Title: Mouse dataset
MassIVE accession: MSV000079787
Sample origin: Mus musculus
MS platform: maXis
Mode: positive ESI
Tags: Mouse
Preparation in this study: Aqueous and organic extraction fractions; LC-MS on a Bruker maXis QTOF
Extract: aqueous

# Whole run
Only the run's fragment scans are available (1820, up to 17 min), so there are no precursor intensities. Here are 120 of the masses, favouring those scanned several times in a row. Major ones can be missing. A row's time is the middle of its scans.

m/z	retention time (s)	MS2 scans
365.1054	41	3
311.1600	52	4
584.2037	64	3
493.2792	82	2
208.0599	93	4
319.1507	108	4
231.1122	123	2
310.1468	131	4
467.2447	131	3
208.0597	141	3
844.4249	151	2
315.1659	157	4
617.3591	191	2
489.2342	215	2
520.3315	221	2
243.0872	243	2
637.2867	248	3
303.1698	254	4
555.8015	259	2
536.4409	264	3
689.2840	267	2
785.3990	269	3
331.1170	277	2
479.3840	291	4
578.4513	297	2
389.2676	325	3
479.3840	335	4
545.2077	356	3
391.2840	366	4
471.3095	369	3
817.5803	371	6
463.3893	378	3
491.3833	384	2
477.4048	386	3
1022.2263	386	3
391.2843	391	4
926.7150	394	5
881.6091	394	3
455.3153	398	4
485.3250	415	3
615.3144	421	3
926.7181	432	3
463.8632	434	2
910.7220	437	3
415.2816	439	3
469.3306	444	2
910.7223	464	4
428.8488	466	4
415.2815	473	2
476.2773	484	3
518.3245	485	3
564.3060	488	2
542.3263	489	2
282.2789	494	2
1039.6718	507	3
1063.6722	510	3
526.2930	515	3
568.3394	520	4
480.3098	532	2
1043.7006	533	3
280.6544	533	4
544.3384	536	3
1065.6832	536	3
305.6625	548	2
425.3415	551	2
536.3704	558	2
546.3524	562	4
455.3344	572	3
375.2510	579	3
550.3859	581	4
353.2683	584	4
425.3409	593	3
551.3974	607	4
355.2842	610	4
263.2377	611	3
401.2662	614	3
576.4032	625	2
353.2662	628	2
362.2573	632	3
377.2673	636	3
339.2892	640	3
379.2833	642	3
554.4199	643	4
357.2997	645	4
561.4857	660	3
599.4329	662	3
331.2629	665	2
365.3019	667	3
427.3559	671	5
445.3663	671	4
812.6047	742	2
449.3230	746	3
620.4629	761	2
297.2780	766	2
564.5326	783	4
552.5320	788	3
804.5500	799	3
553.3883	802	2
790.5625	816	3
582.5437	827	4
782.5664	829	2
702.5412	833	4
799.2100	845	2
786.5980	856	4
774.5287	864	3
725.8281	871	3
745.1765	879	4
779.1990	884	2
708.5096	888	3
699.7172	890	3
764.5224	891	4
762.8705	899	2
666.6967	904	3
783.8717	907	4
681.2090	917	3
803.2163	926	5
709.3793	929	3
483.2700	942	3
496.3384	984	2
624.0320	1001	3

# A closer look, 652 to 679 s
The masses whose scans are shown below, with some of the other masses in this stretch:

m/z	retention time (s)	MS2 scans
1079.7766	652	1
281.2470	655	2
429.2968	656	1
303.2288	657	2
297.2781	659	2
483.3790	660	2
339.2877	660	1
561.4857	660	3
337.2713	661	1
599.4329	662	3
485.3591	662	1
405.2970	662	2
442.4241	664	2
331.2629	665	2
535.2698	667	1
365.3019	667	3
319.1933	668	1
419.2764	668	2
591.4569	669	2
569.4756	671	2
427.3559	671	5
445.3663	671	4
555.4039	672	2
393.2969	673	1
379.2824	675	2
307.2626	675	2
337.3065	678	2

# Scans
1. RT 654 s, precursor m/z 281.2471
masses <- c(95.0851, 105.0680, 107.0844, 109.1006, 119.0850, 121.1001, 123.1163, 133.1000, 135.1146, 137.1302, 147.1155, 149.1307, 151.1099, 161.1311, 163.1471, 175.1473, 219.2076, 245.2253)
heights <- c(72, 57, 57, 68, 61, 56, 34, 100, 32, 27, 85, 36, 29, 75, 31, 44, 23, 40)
Composition C18H33O2+; not identified further.
Peaks:
  m/z 95.0851 C7H11+
  m/z 107.0844 C8H11+
  m/z 109.1006 C8H13+
  m/z 119.0850 C9H11+
  m/z 121.1001 C9H13+
  m/z 123.1163 C9H15+
  m/z 133.1000 C10H13+
  m/z 147.1155 C11H15+
  m/z 163.1471 C12H19+
  m/z 245.2253 C18H29+ (2 H2O lost)

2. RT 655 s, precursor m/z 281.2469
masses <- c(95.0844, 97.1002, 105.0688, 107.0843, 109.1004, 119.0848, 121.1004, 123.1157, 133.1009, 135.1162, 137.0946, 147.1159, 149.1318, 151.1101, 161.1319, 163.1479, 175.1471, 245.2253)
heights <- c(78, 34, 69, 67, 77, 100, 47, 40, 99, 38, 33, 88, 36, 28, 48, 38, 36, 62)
[M+H]+ of C18H32O2. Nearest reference: FA 18:2; the fit is partial. Compound class: fatty acid.
Peaks:
  m/z 95.0844 C7H11+
  m/z 97.1002 C7H13+
  m/z 105.0688 C8H9+
  m/z 107.0843 C8H11+
  m/z 109.1004 C8H13+
  m/z 119.0848 C9H11+
  m/z 121.1004 C9H13+
  m/z 123.1157 C9H15+
  m/z 133.1009 C10H13+
  m/z 135.1162 C10H15+
  m/z 137.0946 C9H13O+
  m/z 147.1159 C11H15+
  m/z 149.1318 C11H17+
  m/z 163.1479 C12H19+
  m/z 245.2253 C18H29+ (2 H2O lost)

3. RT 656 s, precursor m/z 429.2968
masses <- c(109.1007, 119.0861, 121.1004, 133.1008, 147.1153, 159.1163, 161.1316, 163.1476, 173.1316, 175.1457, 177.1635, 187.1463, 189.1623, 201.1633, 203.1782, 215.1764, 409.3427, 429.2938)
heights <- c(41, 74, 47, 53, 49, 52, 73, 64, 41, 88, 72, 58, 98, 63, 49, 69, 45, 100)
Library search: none. Formula: undetermined. Small ions: 173.1316 C13H17+, 163.1476 C12H19+, 161.1316 C12H17+, 159.1163 C12H15+, 133.1008 C10H13+, 121.1004 C9H13+, 109.1007 C8H13+.

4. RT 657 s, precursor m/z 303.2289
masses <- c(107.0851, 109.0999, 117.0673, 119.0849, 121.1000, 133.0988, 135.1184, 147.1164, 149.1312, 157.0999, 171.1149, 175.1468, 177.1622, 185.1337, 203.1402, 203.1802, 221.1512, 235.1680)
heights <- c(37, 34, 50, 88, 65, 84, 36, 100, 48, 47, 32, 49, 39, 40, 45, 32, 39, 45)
Comes out with scan 2, and together they fit one molecule, C18H32O2, as [M+H]+ there and [M+Na]+ here. Tentatively the lipid FA 18:2 (C18H32O2, [M+Na]+). This ion alone may not settle the call.
Peaks:
  m/z 107.0851 C8H11+
  m/z 109.0999 C8H13+
  m/z 119.0849 C9H11+
  m/z 121.1000 C9H13+
  m/z 147.1164 C11H15+
  m/z 149.1312 C11H17+
  m/z 175.1468 C13H19+
  m/z 177.1622 C13H21+
  m/z 203.1402 C12H20NaO+
  m/z 221.1512 C12H22NaO2+ (C6H10 lost)

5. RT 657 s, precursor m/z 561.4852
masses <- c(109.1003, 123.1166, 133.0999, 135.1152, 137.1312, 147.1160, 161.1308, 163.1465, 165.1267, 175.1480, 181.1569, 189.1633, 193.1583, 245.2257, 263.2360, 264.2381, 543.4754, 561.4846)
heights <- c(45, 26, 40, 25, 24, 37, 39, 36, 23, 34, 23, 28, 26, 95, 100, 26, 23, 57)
Composition C36H65O4+; not identified further. Likely class: Fatty Acyls.
Peaks:
  m/z 109.1003 C8H13+
  m/z 123.1166 C9H15+
  m/z 133.0999 C10H13+
  m/z 137.1312 C10H17+
  m/z 147.1160 C11H15+
  m/z 161.1308 C12H17+
  m/z 163.1465 C12H19+
  m/z 165.1267 C11H17O+
  m/z 175.1480 C13H19+
  m/z 181.1569 C12H21O+
  m/z 189.1633 C14H21+
  m/z 193.1583 C13H21O+
  m/z 245.2257 C18H29+
  m/z 263.2360 C18H31O+
  m/z 543.4754 C36H63O3+ (H2O lost)
  m/z 561.4846 precursor

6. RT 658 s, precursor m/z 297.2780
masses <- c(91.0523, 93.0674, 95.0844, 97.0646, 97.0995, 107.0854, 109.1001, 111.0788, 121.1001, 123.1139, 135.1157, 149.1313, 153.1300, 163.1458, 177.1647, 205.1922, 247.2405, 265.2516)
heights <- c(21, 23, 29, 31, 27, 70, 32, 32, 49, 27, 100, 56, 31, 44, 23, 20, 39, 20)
Ion C19H37O2+, likely [M+H]+ of C19H36O2; structure open. Likely class: Fatty Acyls.
Peaks:
  m/z 95.0844 C7H11+
  m/z 97.0646 C6H9O+
  m/z 107.0854 C8H11+
  m/z 109.1001 C8H13+
  m/z 121.1001 C9H13+
  m/z 135.1157 C10H15+
  m/z 149.1313 C11H17+
  m/z 247.2405 C18H31+
  m/z 265.2516 C18H33O+ (CH4O lost)

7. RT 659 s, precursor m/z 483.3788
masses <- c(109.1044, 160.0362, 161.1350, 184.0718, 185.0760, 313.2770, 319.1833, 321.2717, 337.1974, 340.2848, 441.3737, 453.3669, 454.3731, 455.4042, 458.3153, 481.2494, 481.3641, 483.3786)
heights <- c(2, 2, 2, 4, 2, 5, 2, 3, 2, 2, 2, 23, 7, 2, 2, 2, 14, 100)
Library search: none. Ranked ion formulas (unconfirmed): C27H51N2O5+, score 0.36. Precursor loses CH2O to 453.3669.

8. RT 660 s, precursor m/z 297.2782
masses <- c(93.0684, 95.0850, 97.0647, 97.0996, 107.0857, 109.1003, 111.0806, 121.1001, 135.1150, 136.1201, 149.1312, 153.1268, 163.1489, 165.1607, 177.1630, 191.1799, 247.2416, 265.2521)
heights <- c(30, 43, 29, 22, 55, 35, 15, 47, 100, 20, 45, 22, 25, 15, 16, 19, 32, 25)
Composition C19H37O2+; not identified further. Likely class: Fatty Acyls.
Peaks:
  m/z 95.0850 C7H11+
  m/z 97.0647 C6H9O+
  m/z 107.0857 C8H11+
  m/z 109.1003 C8H13+
  m/z 111.0806 C7H11O+
  m/z 121.1001 C9H13+
  m/z 149.1312 C11H17+
  m/z 153.1268 C10H17O+
  m/z 247.2416 C18H31+
  m/z 265.2521 C18H33O+ (CH4O lost)

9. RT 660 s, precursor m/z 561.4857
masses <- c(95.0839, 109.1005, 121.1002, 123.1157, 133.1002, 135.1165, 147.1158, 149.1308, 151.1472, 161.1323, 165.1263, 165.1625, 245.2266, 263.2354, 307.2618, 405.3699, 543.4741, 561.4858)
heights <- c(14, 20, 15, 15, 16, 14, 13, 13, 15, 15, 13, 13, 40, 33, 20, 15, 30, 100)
Composition C36H65O4+; not identified further. Likely class: Fatty Acyls.
Peaks:
  m/z 109.1005 C8H13+
  m/z 121.1002 C9H13+
  m/z 123.1157 C9H15+
  m/z 133.1002 C10H13+
  m/z 135.1165 C10H15+
  m/z 147.1158 C11H15+
  m/z 151.1472 C11H19+
  m/z 161.1323 C12H17+
  m/z 165.1263 C11H17O+
  m/z 165.1625 C12H21+
  m/z 245.2266 C18H29+
  m/z 263.2354 C18H31O+
  m/z 307.2618 C20H35O2+
  m/z 405.3699 C27H49O2+
  m/z 543.4741 C36H63O3+ (H2O lost)
  m/z 561.4858 precursor

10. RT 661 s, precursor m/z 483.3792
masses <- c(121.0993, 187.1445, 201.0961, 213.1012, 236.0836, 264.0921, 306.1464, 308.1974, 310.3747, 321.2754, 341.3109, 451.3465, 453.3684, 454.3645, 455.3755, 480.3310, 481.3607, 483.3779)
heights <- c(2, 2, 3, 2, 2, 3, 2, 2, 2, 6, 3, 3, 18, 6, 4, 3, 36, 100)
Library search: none. Ranked ion formulas (unconfirmed): C27H51N2O5+, score 0.24. Precursor loses CH2O to 453.3684.

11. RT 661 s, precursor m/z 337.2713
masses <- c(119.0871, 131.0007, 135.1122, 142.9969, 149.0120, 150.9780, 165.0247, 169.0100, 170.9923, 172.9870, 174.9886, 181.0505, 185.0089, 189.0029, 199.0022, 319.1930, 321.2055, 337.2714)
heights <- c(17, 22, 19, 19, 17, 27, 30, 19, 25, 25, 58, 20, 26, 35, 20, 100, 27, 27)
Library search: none. Formula: undetermined. Small ions: 135.1122 C5H15N2O2+.

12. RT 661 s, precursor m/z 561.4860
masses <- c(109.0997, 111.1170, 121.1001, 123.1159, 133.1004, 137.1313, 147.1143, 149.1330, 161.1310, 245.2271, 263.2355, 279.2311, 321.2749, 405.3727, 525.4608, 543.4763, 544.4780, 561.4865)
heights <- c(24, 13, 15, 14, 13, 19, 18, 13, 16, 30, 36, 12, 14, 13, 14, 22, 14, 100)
Composition C36H65O4+; not identified further.
Peaks:
  m/z 111.1170 C8H15+
  m/z 121.1001 C9H13+
  m/z 123.1159 C9H15+
  m/z 133.1004 C10H13+
  m/z 137.1313 C10H17+
  m/z 161.1310 C12H17+
  m/z 263.2355 C18H31O+
  m/z 279.2311 C18H31O2+
  m/z 405.3727 C27H49O2+
  m/z 543.4763 C36H63O3+ (H2O lost)
  m/z 561.4865 precursor

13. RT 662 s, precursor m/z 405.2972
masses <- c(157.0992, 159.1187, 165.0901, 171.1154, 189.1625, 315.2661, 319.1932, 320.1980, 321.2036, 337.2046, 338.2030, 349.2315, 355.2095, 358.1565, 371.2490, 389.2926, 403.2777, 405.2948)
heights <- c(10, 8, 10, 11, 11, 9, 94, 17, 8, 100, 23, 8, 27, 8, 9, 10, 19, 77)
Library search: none. Formula: undetermined. Small ions: 171.1154 C13H15+.

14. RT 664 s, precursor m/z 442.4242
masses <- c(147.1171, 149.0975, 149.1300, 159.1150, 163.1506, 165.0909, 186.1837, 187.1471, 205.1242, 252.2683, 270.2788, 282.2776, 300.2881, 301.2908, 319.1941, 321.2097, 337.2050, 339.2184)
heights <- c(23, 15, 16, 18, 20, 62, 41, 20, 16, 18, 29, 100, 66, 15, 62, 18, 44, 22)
Ion C27H56NO3+, likely [M+H]+ of C27H55NO3; structure open.

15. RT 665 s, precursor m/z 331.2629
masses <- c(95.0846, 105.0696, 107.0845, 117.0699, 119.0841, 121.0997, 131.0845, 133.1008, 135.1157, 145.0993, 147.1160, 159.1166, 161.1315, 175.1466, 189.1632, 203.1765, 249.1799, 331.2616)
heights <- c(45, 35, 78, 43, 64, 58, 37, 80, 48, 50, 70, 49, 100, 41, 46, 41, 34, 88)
Composition C22H35O2+; not identified further.
Peaks:
  m/z 95.0846 C7H11+
  m/z 105.0696 C8H9+
  m/z 107.0845 C8H11+
  m/z 117.0699 C9H9+
  m/z 119.0841 C9H11+
  m/z 131.0845 C10H11+
  m/z 133.1008 C10H13+
  m/z 135.1157 C10H15+
  m/z 147.1160 C11H15+
  m/z 159.1166 C12H15+
  m/z 161.1315 C12H17+
  m/z 175.1466 C13H19+
  m/z 189.1632 C14H21+
  m/z 331.2616 precursor

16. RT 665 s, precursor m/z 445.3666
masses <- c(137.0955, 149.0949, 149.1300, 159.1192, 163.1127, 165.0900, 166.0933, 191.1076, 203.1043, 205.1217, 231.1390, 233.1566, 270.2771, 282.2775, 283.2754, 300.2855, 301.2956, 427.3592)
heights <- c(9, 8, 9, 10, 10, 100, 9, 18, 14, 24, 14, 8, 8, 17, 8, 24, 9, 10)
Composition C29H49O3+; not identified further. Likely class: Prenol lipids.
Peaks:
  m/z 137.0955 C9H13O+
  m/z 149.0949 C10H13O+
  m/z 165.0900 C10H13O2+
  m/z 205.1217 C13H17O2+

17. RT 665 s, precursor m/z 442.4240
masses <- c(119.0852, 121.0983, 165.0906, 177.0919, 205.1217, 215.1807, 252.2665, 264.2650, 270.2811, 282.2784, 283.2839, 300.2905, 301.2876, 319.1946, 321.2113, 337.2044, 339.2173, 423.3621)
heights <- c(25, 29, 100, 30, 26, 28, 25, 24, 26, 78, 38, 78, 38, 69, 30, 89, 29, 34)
Tentative composition C27H56NO3+.

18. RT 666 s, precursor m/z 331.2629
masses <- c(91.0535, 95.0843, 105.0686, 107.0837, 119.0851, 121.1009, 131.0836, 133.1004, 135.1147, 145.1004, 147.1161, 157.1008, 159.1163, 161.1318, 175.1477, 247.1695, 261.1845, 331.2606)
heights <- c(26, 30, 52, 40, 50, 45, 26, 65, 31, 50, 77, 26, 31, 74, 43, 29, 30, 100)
Composition C22H35O2+; not identified further.
Peaks:
  m/z 91.0535 C7H7+
  m/z 95.0843 C7H11+
  m/z 105.0686 C8H9+
  m/z 119.0851 C9H11+
  m/z 121.1009 C9H13+
  m/z 133.1004 C10H13+
  m/z 145.1004 C11H13+
  m/z 147.1161 C11H15+
  m/z 157.1008 C12H13+
  m/z 159.1163 C12H15+
  m/z 161.1318 C12H17+
  m/z 175.1477 C13H19+
  m/z 247.1695 C16H23O2+ (C6H12 lost)
  m/z 261.1845 C17H25O2+ (C5H10 lost)
  m/z 331.2606 precursor

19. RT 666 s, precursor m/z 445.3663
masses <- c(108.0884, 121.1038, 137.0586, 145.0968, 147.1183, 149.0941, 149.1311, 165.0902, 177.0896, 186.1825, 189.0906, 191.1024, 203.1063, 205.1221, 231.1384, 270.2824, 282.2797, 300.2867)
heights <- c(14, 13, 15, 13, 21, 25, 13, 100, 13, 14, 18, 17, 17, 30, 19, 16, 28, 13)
Tentative composition C29H49O3+. Likely class: Prenol lipids.
Peaks:
  m/z 137.0586 C8H9O2+
  m/z 149.1311 C11H17+
  m/z 165.0902 C10H13O2+
  m/z 177.0896 C11H13O2+
  m/z 189.0906 C12H13O2+
  m/z 203.1063 C13H15O2+
  m/z 205.1221 C13H17O2+
  m/z 231.1384 C15H19O2+

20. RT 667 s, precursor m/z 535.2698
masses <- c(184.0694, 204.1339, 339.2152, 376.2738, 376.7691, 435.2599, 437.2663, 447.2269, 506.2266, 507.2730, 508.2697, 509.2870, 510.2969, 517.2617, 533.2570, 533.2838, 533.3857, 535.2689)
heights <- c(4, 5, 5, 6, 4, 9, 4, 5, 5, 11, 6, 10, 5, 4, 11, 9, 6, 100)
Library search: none. Formula: undetermined. Precursor loses CO to 507.2730.

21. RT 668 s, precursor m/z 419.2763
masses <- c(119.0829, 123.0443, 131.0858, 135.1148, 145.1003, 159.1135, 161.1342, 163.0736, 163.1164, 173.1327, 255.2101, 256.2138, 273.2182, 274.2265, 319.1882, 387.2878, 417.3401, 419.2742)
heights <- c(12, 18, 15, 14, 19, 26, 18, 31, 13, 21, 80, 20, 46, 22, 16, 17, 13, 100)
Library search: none. Formula: undetermined. Precursor loses C6H10O4 to 273.2182. Small ions: 173.1327 C13H17+, 145.1003 C11H13+, 131.0858 C10H11+, 123.0443 C7H7O2+.

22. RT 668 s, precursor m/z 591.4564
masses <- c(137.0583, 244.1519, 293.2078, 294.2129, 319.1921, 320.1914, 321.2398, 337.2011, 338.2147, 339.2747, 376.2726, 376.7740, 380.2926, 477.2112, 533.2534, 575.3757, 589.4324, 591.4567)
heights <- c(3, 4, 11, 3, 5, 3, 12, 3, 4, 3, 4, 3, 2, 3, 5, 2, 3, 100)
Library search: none. Formula: undetermined.

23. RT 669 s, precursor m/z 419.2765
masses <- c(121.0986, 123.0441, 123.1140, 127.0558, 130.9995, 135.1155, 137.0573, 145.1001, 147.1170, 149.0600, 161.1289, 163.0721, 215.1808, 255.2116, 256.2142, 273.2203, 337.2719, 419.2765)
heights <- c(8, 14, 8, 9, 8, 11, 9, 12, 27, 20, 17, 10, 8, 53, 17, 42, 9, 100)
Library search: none. Formula: undetermined. Small ions: 147.1170 C11H15+, 145.1001 C11H13+, 135.1155 C10H15+, 123.0441 C7H7O2+.

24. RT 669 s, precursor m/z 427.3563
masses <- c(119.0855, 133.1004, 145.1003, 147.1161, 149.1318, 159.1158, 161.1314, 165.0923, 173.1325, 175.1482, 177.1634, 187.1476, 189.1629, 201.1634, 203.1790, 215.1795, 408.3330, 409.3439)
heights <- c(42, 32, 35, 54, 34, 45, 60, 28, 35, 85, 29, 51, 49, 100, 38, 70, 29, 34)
Composition C29H47O2+; not identified further.
Peaks:
  m/z 119.0855 C9H11+
  m/z 133.1004 C10H13+
  m/z 145.1003 C11H13+
  m/z 147.1161 C11H15+
  m/z 149.1318 C11H17+
  m/z 159.1158 C12H15+
  m/z 161.1314 C12H17+
  m/z 173.1325 C13H17+
  m/z 175.1482 C13H19+
  m/z 177.1634 C13H21+
  m/z 187.1476 C14H19+
  m/z 189.1629 C14H21+
  m/z 201.1634 C15H21+
  m/z 203.1790 C15H23+
  m/z 215.1795 C16H23+
  m/z 409.3439 C29H45O+ (H2O lost)

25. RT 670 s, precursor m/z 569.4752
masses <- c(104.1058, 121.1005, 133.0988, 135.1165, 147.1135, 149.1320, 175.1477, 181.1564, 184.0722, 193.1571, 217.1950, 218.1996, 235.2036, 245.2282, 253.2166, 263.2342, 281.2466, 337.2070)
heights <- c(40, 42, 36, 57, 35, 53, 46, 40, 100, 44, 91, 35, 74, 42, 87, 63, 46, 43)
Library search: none. Formula: undetermined. Small ions: 149.1320 C11H17+, 135.1165 C10H15+, 121.1005 C9H13+, 104.1058 C5H14NO+. Possible markers: 104.1058 (choline).

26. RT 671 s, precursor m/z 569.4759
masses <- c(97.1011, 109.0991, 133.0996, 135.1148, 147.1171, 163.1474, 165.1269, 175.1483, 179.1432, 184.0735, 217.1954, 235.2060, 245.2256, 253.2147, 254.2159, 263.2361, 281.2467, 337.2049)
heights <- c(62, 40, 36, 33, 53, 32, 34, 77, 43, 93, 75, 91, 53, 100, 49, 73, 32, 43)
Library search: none. Formula: undetermined. Small ions: 165.1269 C11H17O+, 163.1474 C12H19+, 147.1171 C11H15+, 97.1011 C7H13+.

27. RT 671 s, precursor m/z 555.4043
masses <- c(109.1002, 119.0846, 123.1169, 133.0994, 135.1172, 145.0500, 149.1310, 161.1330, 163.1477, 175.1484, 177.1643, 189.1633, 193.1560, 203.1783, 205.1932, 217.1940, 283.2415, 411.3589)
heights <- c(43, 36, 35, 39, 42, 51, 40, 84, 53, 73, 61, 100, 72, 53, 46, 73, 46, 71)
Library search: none. Formula: undetermined. Small ions: 163.1477 C12H19+, 149.1310 C11H17+, 135.1172 C10H15+, 123.1169 C9H15+, 119.0846 C9H11+, 109.1002 C8H13+.

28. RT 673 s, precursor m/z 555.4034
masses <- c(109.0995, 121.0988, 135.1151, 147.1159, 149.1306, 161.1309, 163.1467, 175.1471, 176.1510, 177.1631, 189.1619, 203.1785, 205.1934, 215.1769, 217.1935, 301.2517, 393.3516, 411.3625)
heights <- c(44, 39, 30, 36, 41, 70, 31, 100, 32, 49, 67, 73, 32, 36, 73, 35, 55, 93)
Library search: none. Ranked ion formulas (unconfirmed): C35H55O5+, score 0.58. Assuming C35H55O5+: fragments: 411.3625 C29H47O+, 393.3516 C29H45+, 301.2517 C21H33O+, 217.1935 C16H25+, 205.1934 C15H25+, 203.1785 C15H23+, 189.1619 C14H21+, 177.1631 C13H21+, 175.1471 C13H19+, 163.1467 C12H19+, 161.1309 C12H17+, 147.1159 C11H15+. Precursor loses C6H10O5 to 393.3516.

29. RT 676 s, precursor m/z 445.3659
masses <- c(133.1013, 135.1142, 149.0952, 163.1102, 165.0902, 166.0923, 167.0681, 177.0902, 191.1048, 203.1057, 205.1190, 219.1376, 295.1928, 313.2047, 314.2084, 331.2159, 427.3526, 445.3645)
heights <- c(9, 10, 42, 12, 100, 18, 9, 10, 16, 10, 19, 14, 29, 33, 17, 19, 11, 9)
Composition C29H49O3+; not identified further. Likely class: Prenol lipids.
Peaks:
  m/z 133.1013 C10H13+
  m/z 149.0952 C10H13O+
  m/z 163.1102 C11H15O+
  m/z 165.0902 C10H13O2+
  m/z 177.0902 C11H13O2+
  m/z 191.1048 C12H15O2+
  m/z 203.1057 C13H15O2+
  m/z 219.1376 C14H19O2+

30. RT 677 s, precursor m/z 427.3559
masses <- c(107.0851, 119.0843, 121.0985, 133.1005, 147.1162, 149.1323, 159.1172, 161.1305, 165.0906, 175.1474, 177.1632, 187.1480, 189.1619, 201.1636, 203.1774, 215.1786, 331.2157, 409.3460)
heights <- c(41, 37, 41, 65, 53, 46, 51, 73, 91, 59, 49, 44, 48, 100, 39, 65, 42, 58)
Tentative composition C29H47O2+.
Peaks:
  m/z 107.0851 C8H11+
  m/z 119.0843 C9H11+
  m/z 133.1005 C10H13+
  m/z 147.1162 C11H15+
  m/z 149.1323 C11H17+
  m/z 165.0906 C10H13O2+
  m/z 175.1474 C13H19+
  m/z 177.1632 C13H21+
  m/z 187.1480 C14H19+
  m/z 189.1619 C14H21+
  m/z 201.1636 C15H21+
  m/z 203.1774 C15H23+
  m/z 215.1786 C16H23+
  m/z 409.3460 C29H45O+ (H2O lost)

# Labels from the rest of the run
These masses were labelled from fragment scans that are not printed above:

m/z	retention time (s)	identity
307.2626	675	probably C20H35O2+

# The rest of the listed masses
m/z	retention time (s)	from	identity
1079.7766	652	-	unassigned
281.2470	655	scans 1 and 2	tentatively FA 18:2 or an isomer, C18H32O2 [M+H]+
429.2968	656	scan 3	unassigned
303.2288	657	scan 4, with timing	probably [M+Na]+ of the molecule that gives 281.2470 (tentatively FA 18:2 or an isomer)
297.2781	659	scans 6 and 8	probably C19H36O2 [M+H]+
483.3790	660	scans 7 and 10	unassigned
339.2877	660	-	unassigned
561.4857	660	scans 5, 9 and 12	C36H65O4+
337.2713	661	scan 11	unassigned
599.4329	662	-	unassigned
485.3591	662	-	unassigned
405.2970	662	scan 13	unassigned
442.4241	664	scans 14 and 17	probably C27H55NO3 [M+H]+
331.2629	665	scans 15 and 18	C22H35O2+
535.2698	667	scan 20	unassigned
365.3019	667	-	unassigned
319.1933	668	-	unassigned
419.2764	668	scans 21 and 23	unassigned
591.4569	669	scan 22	unassigned
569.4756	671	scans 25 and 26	unassigned
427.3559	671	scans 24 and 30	C29H47O2+
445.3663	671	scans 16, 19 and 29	C29H49O3+
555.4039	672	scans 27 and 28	unassigned
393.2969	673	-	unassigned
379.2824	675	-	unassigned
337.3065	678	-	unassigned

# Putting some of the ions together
- At 655 s, 2 masses probably come from one molecule, tentatively FA 18:2 or an isomer (C18H32O2): 281.2470 [M+H]+ and 303.2288 [M+Na]+.